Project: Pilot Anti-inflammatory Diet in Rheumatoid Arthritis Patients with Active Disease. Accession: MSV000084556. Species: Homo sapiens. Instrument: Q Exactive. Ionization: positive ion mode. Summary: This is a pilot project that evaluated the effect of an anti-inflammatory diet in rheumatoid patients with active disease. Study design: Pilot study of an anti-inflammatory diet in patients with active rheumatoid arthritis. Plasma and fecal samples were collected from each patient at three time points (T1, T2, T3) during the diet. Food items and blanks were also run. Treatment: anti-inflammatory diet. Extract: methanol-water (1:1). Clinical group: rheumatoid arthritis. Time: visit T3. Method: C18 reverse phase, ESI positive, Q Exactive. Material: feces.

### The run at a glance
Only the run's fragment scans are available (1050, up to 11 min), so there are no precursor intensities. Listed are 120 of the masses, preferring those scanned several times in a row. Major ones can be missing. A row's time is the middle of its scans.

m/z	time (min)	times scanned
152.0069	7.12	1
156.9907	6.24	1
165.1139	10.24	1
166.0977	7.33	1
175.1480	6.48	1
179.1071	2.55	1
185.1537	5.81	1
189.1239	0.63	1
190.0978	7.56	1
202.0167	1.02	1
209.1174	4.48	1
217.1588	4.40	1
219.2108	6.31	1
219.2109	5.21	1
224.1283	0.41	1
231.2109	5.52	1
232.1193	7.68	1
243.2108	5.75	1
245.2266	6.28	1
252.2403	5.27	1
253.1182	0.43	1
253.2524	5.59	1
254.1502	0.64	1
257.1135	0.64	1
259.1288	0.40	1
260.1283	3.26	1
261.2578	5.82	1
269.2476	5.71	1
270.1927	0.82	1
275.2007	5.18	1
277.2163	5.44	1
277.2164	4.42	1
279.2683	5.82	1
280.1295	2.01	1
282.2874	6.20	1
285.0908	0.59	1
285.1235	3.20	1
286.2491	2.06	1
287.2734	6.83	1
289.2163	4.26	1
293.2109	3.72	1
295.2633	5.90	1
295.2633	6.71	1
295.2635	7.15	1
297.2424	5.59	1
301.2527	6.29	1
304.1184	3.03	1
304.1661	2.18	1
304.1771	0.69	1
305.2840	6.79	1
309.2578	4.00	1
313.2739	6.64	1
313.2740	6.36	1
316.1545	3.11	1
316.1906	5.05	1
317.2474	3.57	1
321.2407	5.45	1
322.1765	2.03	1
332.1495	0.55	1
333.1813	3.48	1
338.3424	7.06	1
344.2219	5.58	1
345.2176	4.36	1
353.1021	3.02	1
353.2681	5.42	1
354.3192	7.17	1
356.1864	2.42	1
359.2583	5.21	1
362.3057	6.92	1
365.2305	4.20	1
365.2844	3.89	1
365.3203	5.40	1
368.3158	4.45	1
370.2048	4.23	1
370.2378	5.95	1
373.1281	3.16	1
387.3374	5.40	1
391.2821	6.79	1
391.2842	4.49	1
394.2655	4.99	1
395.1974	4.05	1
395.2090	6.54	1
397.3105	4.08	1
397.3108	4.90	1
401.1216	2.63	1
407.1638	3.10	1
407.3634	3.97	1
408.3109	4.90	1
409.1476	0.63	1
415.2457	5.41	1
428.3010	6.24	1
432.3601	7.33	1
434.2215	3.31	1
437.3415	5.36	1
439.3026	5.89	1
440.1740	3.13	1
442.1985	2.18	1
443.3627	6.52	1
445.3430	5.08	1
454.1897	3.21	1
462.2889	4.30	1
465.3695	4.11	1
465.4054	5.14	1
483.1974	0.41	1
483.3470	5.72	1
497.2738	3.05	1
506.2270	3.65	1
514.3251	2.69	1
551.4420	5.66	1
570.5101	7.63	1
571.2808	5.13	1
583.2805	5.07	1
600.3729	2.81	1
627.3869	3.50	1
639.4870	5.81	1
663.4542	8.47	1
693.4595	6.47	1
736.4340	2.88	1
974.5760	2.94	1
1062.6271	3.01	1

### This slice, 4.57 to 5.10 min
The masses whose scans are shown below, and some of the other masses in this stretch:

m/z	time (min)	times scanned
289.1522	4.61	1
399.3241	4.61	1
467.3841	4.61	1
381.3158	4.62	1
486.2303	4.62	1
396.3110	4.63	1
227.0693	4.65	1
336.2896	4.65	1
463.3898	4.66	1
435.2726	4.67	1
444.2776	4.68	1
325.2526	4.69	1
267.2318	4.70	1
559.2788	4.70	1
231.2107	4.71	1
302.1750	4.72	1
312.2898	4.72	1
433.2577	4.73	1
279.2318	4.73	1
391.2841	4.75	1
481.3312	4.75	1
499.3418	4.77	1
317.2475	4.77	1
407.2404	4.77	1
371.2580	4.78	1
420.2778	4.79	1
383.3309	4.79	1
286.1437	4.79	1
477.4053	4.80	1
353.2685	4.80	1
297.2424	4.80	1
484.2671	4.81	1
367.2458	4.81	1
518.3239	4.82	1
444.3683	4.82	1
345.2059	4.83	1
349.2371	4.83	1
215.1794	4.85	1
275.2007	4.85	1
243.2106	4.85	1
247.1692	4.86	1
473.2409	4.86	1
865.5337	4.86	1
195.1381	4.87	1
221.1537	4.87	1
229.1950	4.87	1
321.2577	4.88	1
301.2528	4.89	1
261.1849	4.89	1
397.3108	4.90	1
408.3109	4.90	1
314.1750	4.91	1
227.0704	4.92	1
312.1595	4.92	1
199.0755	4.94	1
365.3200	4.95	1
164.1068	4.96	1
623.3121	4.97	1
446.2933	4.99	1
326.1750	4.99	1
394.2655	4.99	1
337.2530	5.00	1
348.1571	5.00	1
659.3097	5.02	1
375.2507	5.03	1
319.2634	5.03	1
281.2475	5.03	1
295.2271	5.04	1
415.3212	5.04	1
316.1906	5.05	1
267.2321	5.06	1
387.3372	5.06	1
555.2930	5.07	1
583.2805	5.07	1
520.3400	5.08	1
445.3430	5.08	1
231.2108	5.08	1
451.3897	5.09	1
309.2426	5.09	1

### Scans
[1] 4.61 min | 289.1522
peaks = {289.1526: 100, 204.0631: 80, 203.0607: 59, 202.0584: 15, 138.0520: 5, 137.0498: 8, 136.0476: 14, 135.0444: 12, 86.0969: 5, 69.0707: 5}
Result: Low-mass fragments fit 86.0969 C5H12N+, 69.0707 C5H9+.

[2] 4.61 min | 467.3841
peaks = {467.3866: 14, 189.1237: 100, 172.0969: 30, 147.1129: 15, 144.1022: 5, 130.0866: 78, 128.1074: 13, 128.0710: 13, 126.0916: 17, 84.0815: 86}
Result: C27H51N2O4+; most likely C27H50N2O4 as [M+H]+. No structure assigned. Likely class: Carboxylic acids and derivatives.
Fragment ions: 84.0815 C5H10N+; 126.0916 C7H12NO+; 128.0710 C6H10NO2+; 128.1074 C7H14NO+; 130.0866 C6H12NO2+; 144.1022 C7H14NO2+; 147.1129 C6H15N2O2+; 172.0969 C8H14NO3+; 189.1237 C8H17N2O3+; 467.3866 C27H51N2O4+ precursor

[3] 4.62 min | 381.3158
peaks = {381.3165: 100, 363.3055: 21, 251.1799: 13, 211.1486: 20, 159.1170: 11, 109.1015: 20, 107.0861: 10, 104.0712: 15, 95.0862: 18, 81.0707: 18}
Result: Composition C27H41O+; not identified further. Likely class: Steroids and steroid derivatives.
Fragment ions: 81.0707 C6H9+; 95.0862 C7H11+; 107.0861 C8H11+; 109.1015 C8H13+; 159.1170 C12H15+; 211.1486 C16H19+; 251.1799 C19H23+; 363.3055 C27H39+ (H2O lost); 381.3165 C27H41O+ precursor

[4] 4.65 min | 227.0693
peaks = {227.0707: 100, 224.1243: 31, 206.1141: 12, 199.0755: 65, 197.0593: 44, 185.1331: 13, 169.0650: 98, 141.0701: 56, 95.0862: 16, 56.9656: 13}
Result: C14H11O3+; most likely C14H10O3 as [M+H]+. No structure assigned. Likely class: Benzodioxoles.
Candidates for C14H10O3 [M+H]+, with the chance of each: 6-phenyl-1,3-benzodioxole-5-carbaldehyde, O=Cc1cc2c(cc1-c1ccccc1)OCO2: 0.17; not listed: 0.83
Fragment ions: 141.0701 C11H9+ (C3H2O3 lost); 169.0650 C12H9O+ (C2H2O2 lost); 199.0755 C13H11O2+ (CO lost); 227.0707 C14H11O3+ precursor

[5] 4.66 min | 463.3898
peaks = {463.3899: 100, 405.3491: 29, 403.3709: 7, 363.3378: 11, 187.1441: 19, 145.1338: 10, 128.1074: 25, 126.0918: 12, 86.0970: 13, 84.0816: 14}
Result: Composition C28H51N2O3+; not identified further.
Fragment ions: 84.0816 C5H10N+; 86.0970 C5H12N+; 126.0918 C7H12NO+; 128.1074 C7H14NO+; 145.1338 C7H17N2O+; 187.1441 C9H19N2O2+; 363.3378 C23H43N2O+; 403.3709 C26H47N2O+ (C2H4O2 lost); 405.3491 C25H45N2O2+ (C3H6O lost); 463.3899 C28H51N2O3+ precursor

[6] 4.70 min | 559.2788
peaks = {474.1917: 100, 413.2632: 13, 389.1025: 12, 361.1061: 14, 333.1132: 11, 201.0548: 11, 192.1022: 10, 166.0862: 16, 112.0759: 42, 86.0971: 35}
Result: C33H39N2O6+; most likely C33H38N2O6 as [M+H]+. No structure assigned. Likely class: Benzodioxoles.
Fragment ions: 86.0971 C5H12N+; 112.0759 C6H10NO+; 166.0862 C9H12NO2+; 192.1022 C11H14NO2+; 201.0548 C12H9O3+; 333.1132 C21H17O4+; 389.1025 C23H17O6+; 474.1917 C28H28NO6+ (C5H11N lost)

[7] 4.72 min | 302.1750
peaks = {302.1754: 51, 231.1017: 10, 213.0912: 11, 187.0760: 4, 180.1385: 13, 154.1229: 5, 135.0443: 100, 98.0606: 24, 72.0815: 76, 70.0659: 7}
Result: [M+H]+ of C18H23NO3; best candidate, uncertain: Piperamide-C7:1, O=C(CCCCC=Cc1ccc2c(c1)OCO2)N1CCCC1. Likely class: Benzodioxoles.
Candidates for C18H23NO3 [M+H]+, with the chance of each: Piperamide-C7:1, O=C(CCCCC=Cc1ccc2c(c1)OCO2)N1CCCC1: 0.63; not listed: 0.37
Fragment ions: 70.0659 C4H8N+; 72.0815 C4H10N+; 98.0606 C5H8NO+; 135.0443 C8H7O2+; 154.1229 C9H16NO+; 180.1385 C11H18NO+; 187.0760 C12H11O2+; 213.0912 C14H13O2+ (C4H11NO lost); 231.1017 C14H15O3+ (C4H9N lost); 302.1754 C18H24NO3+ precursor

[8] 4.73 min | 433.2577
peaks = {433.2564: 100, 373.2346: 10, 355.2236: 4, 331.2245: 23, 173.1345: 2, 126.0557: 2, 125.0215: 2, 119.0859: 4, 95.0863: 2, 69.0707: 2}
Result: C23H38NaO6+; most likely C23H38O6 as [M+Na]+. No structure assigned.
Fragment ions: 69.0707 C5H9+; 95.0863 C7H11+; 119.0859 C9H11+; 125.0215 C4H6NaO3+; 331.2245 C19H32NaO3+; 373.2346 C21H34NaO4+ (C2H4O2 lost); 433.2564 C23H38NaO6+ precursor

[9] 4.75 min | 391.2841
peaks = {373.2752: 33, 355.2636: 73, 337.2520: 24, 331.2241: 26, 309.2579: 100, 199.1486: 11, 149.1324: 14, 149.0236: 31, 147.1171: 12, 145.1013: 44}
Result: [M+H]+ of 12-Ketolithocholic acid (C24H38O4); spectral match. CC(CCC(=O)O)C1CCC2C3CCC4CC(O)CCC4(C)C3CC(=O)C12C. Compound class: Steroids and steroid derivatives.
Fragment ions: 145.1013 C11H13+; 147.1171 C11H15+; 149.0236 C8H5O3+; 149.1324 C11H17+; 199.1486 C15H19+; 309.2579 C23H33+; 355.2636 C24H35O2+ (2 H2O lost); 373.2752 C24H37O3+ (H2O lost)

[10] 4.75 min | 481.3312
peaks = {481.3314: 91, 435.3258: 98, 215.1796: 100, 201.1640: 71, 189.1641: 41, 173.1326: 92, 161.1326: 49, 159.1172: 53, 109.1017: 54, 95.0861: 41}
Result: Level 3: related to the [M+H-H2O]+ ion of 3-Hydroxy-11-ursen-28,13-olide, CC1CCC23CCC4(C)C5(C)CCC6C(C)(C)C(O)CCC6(C)C5C=CC4(OC2=O)C3C1C, with +CO2 (+43.9898 Da). (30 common, 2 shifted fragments) Ion formula C31H45O4+. The scaffold is a hypothesis.
Fragment ions: 95.0861 C7H11+; 109.1017 C8H13+; 159.1172 C12H15+; 161.1326 C12H17+; 173.1326 C13H17+; 189.1641 C14H21+; 201.1640 C15H21+; 215.1796 C16H23+; 435.3258 C30H43O2+ (CH2O2 lost); 481.3314 C31H45O4+ precursor

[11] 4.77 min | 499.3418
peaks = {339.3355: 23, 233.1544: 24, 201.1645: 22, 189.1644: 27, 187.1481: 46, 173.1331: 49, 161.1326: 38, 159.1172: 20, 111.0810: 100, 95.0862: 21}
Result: C31H47O5+; most likely C31H46O5 as [M+H]+. No structure assigned.
Fragment ions: 95.0862 C7H11+; 111.0810 C7H11O+; 159.1172 C12H15+; 161.1326 C12H17+; 173.1331 C13H17+; 187.1481 C14H19+; 189.1644 C14H21+; 201.1645 C15H21+; 233.1544 C15H21O2+

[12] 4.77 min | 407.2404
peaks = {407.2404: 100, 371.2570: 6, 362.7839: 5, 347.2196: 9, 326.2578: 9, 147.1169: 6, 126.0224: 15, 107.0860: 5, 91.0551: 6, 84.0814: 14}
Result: Losses from the precursor: C2H4O2 to 347.2196. Low-mass fragments fit 147.1169 C11H15+, 107.0860 C8H11+, 91.0551 C7H7+, 84.0814 C5H10N+.

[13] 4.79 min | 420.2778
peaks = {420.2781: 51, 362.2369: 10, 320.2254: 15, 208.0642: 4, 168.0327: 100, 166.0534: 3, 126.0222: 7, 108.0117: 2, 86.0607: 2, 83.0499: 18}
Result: Composition C21H42NO5S+; not identified further.
Fragment ions: 83.0499 C5H7O+; 126.0222 C2H8NO3S+; 168.0327 C4H10NO4S+; 320.2254 C16H34NO3S+; 362.2369 C18H36NO4S+ (C3H6O lost); 420.2781 C21H42NO5S+ precursor

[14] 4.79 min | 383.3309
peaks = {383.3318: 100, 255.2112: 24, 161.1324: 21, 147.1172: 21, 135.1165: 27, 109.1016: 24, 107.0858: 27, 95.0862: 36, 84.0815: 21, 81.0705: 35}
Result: Low-mass fragments fit 161.1324 C12H17+, 147.1172 C11H15+, 109.1016 C8H13+, 107.0858 C8H11+, 95.0862 C7H11+, 84.0815 C5H10N+, 81.0705 C6H9+.

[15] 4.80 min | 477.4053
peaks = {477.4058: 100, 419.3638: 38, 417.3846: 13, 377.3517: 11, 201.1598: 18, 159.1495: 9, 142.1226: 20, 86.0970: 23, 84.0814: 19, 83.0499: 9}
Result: C29H53N2O3+; most likely C29H52N2O3 as [M+H]+. No structure assigned.
Fragment ions: 83.0499 C5H7O+; 84.0814 C5H10N+; 86.0970 C5H12N+; 142.1226 C8H16NO+; 159.1495 C8H19N2O+; 201.1598 C10H21N2O2+; 417.3846 C27H49N2O+ (C2H4O2 lost); 419.3638 C26H47N2O2+ (C3H6O lost); 477.4058 C29H53N2O3+ precursor

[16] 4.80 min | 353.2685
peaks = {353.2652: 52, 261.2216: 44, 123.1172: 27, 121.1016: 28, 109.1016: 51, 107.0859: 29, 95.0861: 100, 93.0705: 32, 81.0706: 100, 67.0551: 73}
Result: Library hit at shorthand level: MG 18:3 | C21H36O4 | [M+H]+. Double-bond position and branching are not determined. Class: monoacylglycerol.
Fragment ions: 67.0551 C5H7+; 81.0706 C6H9+; 93.0705 C7H9+; 95.0861 C7H11+; 107.0859 C8H11+; 109.1016 C8H13+; 121.1016 C9H13+; 123.1172 C9H15+; 261.2216 C18H29O+ (C3H8O3 lost)

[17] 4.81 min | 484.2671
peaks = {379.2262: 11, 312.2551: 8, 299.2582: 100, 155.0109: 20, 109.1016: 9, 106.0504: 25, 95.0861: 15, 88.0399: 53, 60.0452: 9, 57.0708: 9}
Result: Tentatively the lipid LPS 15:0 (C21H42NO9P, [M+H]+).
Fragment ions: 57.0708 C4H9+; 60.0452 C2H6NO+; 88.0399 C3H6NO2+; 95.0861 C7H11+; 106.0504 C3H8NO3+; 109.1016 C8H13+; 155.0109 C3H8O5P+; 299.2582 C18H35O3+; 312.2551 C18H34NO3+; 379.2262 C18H36O6P+

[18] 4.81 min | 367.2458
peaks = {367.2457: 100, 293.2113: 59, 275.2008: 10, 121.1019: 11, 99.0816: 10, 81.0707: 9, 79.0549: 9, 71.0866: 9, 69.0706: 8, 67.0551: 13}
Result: Ion formula probably C19H36NaO5+. Another ion of the same compound would help confirm this.
Fragment ions: 67.0551 C5H7+; 69.0706 C5H9+; 71.0866 C5H11+; 79.0549 C6H7+; 81.0707 C6H9+; 99.0816 C6H11O+; 121.1019 C9H13+; 275.2008 C18H27O2+; 293.2113 C18H29O3+; 367.2457 C19H36NaO5+ precursor

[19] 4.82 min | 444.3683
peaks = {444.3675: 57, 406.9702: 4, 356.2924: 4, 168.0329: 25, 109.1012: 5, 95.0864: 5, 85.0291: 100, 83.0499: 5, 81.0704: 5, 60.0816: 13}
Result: CAR 18:0;O, C25H49NO5, [M+H]+; acylcarnitine by its class-specific fragments.
Fragment ions: 60.0816 C3H10N+; 81.0704 C6H9+; 83.0499 C5H7O+; 85.0291 C4H5O2+; 95.0864 C7H11+; 109.1012 C8H13+; 444.3675 C25H50NO5+ precursor

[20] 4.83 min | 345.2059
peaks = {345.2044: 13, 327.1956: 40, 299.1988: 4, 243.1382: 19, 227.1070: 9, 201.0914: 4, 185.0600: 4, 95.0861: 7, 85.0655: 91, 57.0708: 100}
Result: Composition C21H29O4+; not identified further.
Fragment ions: 57.0708 C4H9+; 85.0655 C5H9O+; 95.0861 C7H11+; 185.0600 C12H9O2+; 227.1070 C15H15O2+; 243.1382 C16H19O2+; 327.1956 C21H27O3+ (H2O lost); 345.2044 C21H29O4+ precursor

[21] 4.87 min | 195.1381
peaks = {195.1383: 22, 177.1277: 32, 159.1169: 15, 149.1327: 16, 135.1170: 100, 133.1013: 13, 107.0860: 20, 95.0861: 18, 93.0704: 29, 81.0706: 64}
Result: Composition C12H19O2+; not identified further.
Fragment ions: 81.0706 C6H9+; 93.0704 C7H9+; 95.0861 C7H11+; 107.0860 C8H11+ (C4H8O2 lost); 133.1013 C10H13+ (C2H6O2 lost); 135.1170 C10H15+ (C2H4O2 lost); 149.1327 C11H17+ (CH2O2 lost); 159.1169 C12H15+ (2 H2O lost); 177.1277 C12H17O+ (H2O lost); 195.1383 C12H19O2+ precursor

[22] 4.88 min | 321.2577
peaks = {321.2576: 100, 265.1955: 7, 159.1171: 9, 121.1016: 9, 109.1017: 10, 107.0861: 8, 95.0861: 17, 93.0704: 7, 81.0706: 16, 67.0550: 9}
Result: Ion formula probably C24H33+.
Fragment ions: 67.0550 C5H7+; 81.0706 C6H9+; 93.0704 C7H9+; 95.0861 C7H11+; 107.0861 C8H11+; 109.1017 C8H13+; 121.1016 C9H13+; 159.1171 C12H15+; 265.1955 C20H25+ (C4H8 lost); 321.2576 C24H33+ precursor

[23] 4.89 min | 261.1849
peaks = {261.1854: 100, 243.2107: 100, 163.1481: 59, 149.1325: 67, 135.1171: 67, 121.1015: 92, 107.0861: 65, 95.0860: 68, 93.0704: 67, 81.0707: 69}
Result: Composition C17H25O2+; not identified further.
Fragment ions: 81.0707 C6H9+; 93.0704 C7H9+; 95.0860 C7H11+; 107.0861 C8H11+; 121.1015 C9H13+; 135.1171 C10H15+; 149.1325 C11H17+; 163.1481 C12H19+ (C5H6O2 lost); 261.1854 C17H25O2+ precursor

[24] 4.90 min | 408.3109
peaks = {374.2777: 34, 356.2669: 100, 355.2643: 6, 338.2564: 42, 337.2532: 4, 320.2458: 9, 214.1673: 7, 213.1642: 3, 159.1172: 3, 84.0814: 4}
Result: C24H42NO4+; most likely C24H38O4 as [M+NH4]+. No structure assigned. Some main peaks are unassigned, so the spectrum may be mixed.

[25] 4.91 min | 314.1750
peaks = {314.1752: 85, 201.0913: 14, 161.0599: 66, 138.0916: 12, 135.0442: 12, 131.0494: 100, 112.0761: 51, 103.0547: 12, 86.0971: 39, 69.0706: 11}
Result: Composition C19H24NO3+; not identified further. Likely class: Benzodioxoles.
Fragment ions: 69.0706 C5H9+; 86.0971 C5H12N+; 103.0547 C8H7+; 112.0761 C6H10NO+; 131.0494 C9H7O+; 135.0442 C8H7O2+; 138.0916 C8H12NO+; 161.0599 C10H9O2+; 201.0913 C13H13O2+; 314.1752 C19H24NO3+ precursor

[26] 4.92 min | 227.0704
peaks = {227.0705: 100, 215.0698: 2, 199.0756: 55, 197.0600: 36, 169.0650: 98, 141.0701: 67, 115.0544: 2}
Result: Composition C14H11O3+; not identified further.
Fragment ions: 141.0701 C11H9+ (C3H2O3 lost); 169.0650 C12H9O+ (C2H2O2 lost); 197.0600 C13H9O2+ (CH2O lost); 199.0756 C13H11O2+ (CO lost); 227.0705 C14H11O3+ precursor

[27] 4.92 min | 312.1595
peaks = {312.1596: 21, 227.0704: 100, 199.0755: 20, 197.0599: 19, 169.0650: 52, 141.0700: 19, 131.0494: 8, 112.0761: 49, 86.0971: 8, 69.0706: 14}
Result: Composition C19H22NO3+; not identified further. Likely class: Benzodioxoles.
Fragment ions: 69.0706 C5H9+; 86.0971 C5H12N+; 112.0761 C6H10NO+; 131.0494 C9H7O+; 141.0700 C11H9+; 169.0650 C12H9O+; 197.0599 C13H9O2+; 199.0755 C13H11O2+; 227.0704 C14H11O3+ (C5H11N lost); 312.1596 C19H22NO3+ precursor

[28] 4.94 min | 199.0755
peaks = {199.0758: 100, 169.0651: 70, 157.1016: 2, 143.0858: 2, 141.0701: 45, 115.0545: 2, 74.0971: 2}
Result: Composition C13H11O2+; not identified further. Likely class: Benzodioxoles.
Fragment ions: 141.0701 C11H9+ (C2H2O2 lost); 169.0651 C12H9O+ (CH2O lost); 199.0758 C13H11O2+ precursor

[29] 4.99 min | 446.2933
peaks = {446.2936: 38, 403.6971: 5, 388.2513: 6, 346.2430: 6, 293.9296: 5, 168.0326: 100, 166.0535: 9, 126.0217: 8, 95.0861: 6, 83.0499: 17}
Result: Low-mass fragments fit 95.0861 C7H11+, 83.0499 C5H7O+. Formula candidates: C23H44NO5S+, score 0.47; C26H41ClN3O+, score 0.18.

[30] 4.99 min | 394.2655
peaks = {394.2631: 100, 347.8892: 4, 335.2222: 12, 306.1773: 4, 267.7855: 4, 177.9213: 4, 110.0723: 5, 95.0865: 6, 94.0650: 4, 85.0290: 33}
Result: Low-mass fragments fit 94.0650 C6H8N+, 85.0290 C4H5O2+.

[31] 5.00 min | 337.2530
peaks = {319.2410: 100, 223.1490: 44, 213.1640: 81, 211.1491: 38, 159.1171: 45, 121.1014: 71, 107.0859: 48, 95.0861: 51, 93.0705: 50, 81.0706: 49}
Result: Low-mass fragments fit 159.1171 C12H15+, 121.1014 C9H13+, 107.0859 C8H11+, 95.0861 C7H11+, 93.0705 C7H9+, 81.0706 C6H9+.

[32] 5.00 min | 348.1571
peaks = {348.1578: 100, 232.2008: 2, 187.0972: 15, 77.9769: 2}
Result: [M+Na]+ of C20H23NO3; best candidate, uncertain: O=C(C=CC=CCCC=Cc1ccc2c(c1)OCO2)N1CCCC1. Likely class: Benzodioxoles. Another ion of the same compound would help confirm this.
Fragment ions: 187.0972 C10H14NNaO+•; 348.1578 C20H23NNaO3+ precursor

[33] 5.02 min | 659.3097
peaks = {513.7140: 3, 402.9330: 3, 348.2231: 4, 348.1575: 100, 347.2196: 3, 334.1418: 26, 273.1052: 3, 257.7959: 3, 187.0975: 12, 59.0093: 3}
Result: Unknown.

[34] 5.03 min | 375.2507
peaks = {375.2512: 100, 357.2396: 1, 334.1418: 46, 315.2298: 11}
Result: Ion formula probably C21H36NaO4+.

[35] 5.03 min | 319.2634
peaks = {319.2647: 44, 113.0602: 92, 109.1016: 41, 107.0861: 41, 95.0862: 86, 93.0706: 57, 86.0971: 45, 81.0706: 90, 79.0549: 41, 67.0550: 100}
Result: Low-mass fragments fit 113.0602 C6H9O2+, 109.1016 C8H13+, 107.0861 C8H11+, 95.0862 C7H11+, 93.0706 C7H9+, 86.0971 C5H12N+, 81.0706 C6H9+, 79.0549 C6H7+, 67.0550 C5H7+.

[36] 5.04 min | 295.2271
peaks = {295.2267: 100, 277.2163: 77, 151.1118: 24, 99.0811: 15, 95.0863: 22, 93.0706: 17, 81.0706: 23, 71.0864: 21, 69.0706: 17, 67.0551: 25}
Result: Tentatively the lipid FA 18:3;O (C18H30O3, [M+H]+).
Fragment ions: 67.0551 C5H7+; 69.0706 C5H9+; 71.0864 C5H11+; 81.0706 C6H9+; 93.0706 C7H9+; 95.0863 C7H11+; 99.0811 C6H11O+; 151.1118 C10H15O+; 277.2163 C18H29O2+ (H2O lost); 295.2267 C18H31O3+ precursor

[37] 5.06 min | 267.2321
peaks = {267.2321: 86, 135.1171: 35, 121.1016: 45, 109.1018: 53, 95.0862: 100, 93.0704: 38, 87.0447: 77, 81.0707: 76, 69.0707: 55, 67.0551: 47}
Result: Composition C17H31O2+; not identified further.
Fragment ions: 67.0551 C5H7+; 69.0707 C5H9+; 81.0707 C6H9+; 87.0447 C4H7O2+; 93.0704 C7H9+; 95.0862 C7H11+; 109.1018 C8H13+; 121.1016 C9H13+; 135.1171 C10H15+; 267.2321 C17H31O2+ precursor

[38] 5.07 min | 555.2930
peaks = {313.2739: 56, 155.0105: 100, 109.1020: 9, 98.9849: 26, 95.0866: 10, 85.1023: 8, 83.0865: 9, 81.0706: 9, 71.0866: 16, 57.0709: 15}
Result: Tentatively the lipid LPI 16:0 (C25H49O12P, [M+H-H2O]+).
Fragment ions: 57.0709 C4H9+; 71.0866 C5H11+; 81.0706 C6H9+; 83.0865 C6H11+; 85.1023 C6H13+; 95.0866 C7H11+; 98.9849 H4O4P+; 109.1020 C8H13+; 155.0105 C3H8O5P+; 313.2739 C19H37O3+

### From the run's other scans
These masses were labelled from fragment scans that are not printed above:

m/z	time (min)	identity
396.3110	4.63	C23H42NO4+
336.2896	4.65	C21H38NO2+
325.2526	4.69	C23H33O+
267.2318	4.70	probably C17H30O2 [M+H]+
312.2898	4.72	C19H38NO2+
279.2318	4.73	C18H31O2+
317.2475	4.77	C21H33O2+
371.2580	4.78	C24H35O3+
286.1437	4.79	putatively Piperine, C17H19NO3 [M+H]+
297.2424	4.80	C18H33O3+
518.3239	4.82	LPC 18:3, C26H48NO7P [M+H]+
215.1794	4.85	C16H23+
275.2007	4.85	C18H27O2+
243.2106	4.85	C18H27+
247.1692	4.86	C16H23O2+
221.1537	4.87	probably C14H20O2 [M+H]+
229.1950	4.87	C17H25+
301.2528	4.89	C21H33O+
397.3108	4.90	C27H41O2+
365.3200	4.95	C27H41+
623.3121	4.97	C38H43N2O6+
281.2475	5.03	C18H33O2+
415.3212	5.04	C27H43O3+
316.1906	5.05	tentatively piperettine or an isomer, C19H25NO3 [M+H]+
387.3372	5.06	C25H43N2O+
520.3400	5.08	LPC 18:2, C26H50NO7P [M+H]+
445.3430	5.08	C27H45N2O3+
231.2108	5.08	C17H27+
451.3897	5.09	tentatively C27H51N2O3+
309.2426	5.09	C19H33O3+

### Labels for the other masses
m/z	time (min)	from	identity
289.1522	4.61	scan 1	unknown
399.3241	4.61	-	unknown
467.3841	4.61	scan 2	probably C27H50N2O4 [M+H]+
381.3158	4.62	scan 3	C27H41O+
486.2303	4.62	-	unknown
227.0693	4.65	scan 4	probably C14H10O3 [M+H]+
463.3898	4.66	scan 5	C28H51N2O3+
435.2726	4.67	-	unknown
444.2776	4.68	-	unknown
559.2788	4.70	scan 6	probably C33H38N2O6 [M+H]+
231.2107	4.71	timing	probably [M+H-2H2O]+ of the molecule that gives 267.2318 (C17H30O2)
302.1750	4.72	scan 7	tentatively Piperamide-C7:1, C18H23NO3 [M+H]+
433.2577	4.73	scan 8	probably C23H38O6 [M+Na]+
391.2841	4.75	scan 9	putatively 12-Ketolithocholic acid, C24H38O4 [M+H]+
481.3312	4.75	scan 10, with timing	probably [M+H-H2O]+ of the molecule that gives 499.3418 (C31H46O5)
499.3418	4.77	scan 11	probably C31H46O5 [M+H]+
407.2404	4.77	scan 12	unknown
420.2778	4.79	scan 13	C21H42NO5S+
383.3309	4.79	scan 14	unknown
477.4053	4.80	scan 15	probably C29H52N2O3 [M+H]+
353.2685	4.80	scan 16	putatively MG 18:3, C21H36O4 [M+H]+
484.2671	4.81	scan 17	tentatively LPS 15:0, C21H42NO9P [M+H]+
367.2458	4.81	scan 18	tentatively C19H36NaO5+
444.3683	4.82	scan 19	CAR 18:0;O, C25H49NO5 [M+H]+
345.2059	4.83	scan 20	C21H29O4+
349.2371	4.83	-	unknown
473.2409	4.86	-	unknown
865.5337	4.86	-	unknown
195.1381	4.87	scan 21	C12H19O2+
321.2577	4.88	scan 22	tentatively C24H33+
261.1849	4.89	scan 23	C17H25O2+
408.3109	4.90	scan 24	probably C24H38O4 [M+NH4]+ (the spectrum may be mixed)
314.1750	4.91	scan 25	C19H24NO3+
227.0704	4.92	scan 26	C14H11O3+
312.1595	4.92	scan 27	C19H22NO3+
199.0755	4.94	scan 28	C13H11O2+
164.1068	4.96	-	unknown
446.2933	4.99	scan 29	unknown
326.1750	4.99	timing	probably [M+H]+ of the molecule that gives 348.1571 (tentatively O=C(C=CC=CCCC=Cc1ccc2c(c1)OCO2)N1CCCC1)
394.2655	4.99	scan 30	unknown
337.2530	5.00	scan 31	unknown
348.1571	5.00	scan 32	tentatively O=C(C=CC=CCCC=Cc1ccc2c(c1)OCO2)N1CCCC1, C20H23NO3 [M+Na]+
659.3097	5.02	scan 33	unknown
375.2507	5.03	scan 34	tentatively C21H36NaO4+
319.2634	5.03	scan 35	unknown
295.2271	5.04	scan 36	tentatively FA 18:3;O, C18H30O3 [M+H]+
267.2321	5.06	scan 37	C17H31O2+
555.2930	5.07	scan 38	tentatively LPI 16:0, C25H49O12P [M+H-H2O]+
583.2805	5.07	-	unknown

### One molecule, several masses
- At 4.70 min, 2 masses probably come from one molecule, C17H30O2: 267.2318 [M+H]+ and 231.2107 [M+H-2H2O]+.
- At 4.77 min, 2 masses probably come from one molecule, C31H46O5: 499.3418 [M+H]+ and 481.3312 [M+H-H2O]+.
- At 5.00 min, 2 masses probably come from one molecule, tentatively O=C(C=CC=CCCC=Cc1ccc2c(c1)OCO2)N1CCCC1 (C20H23NO3): 348.1571 [M+Na]+ and 326.1750 [M+H]+.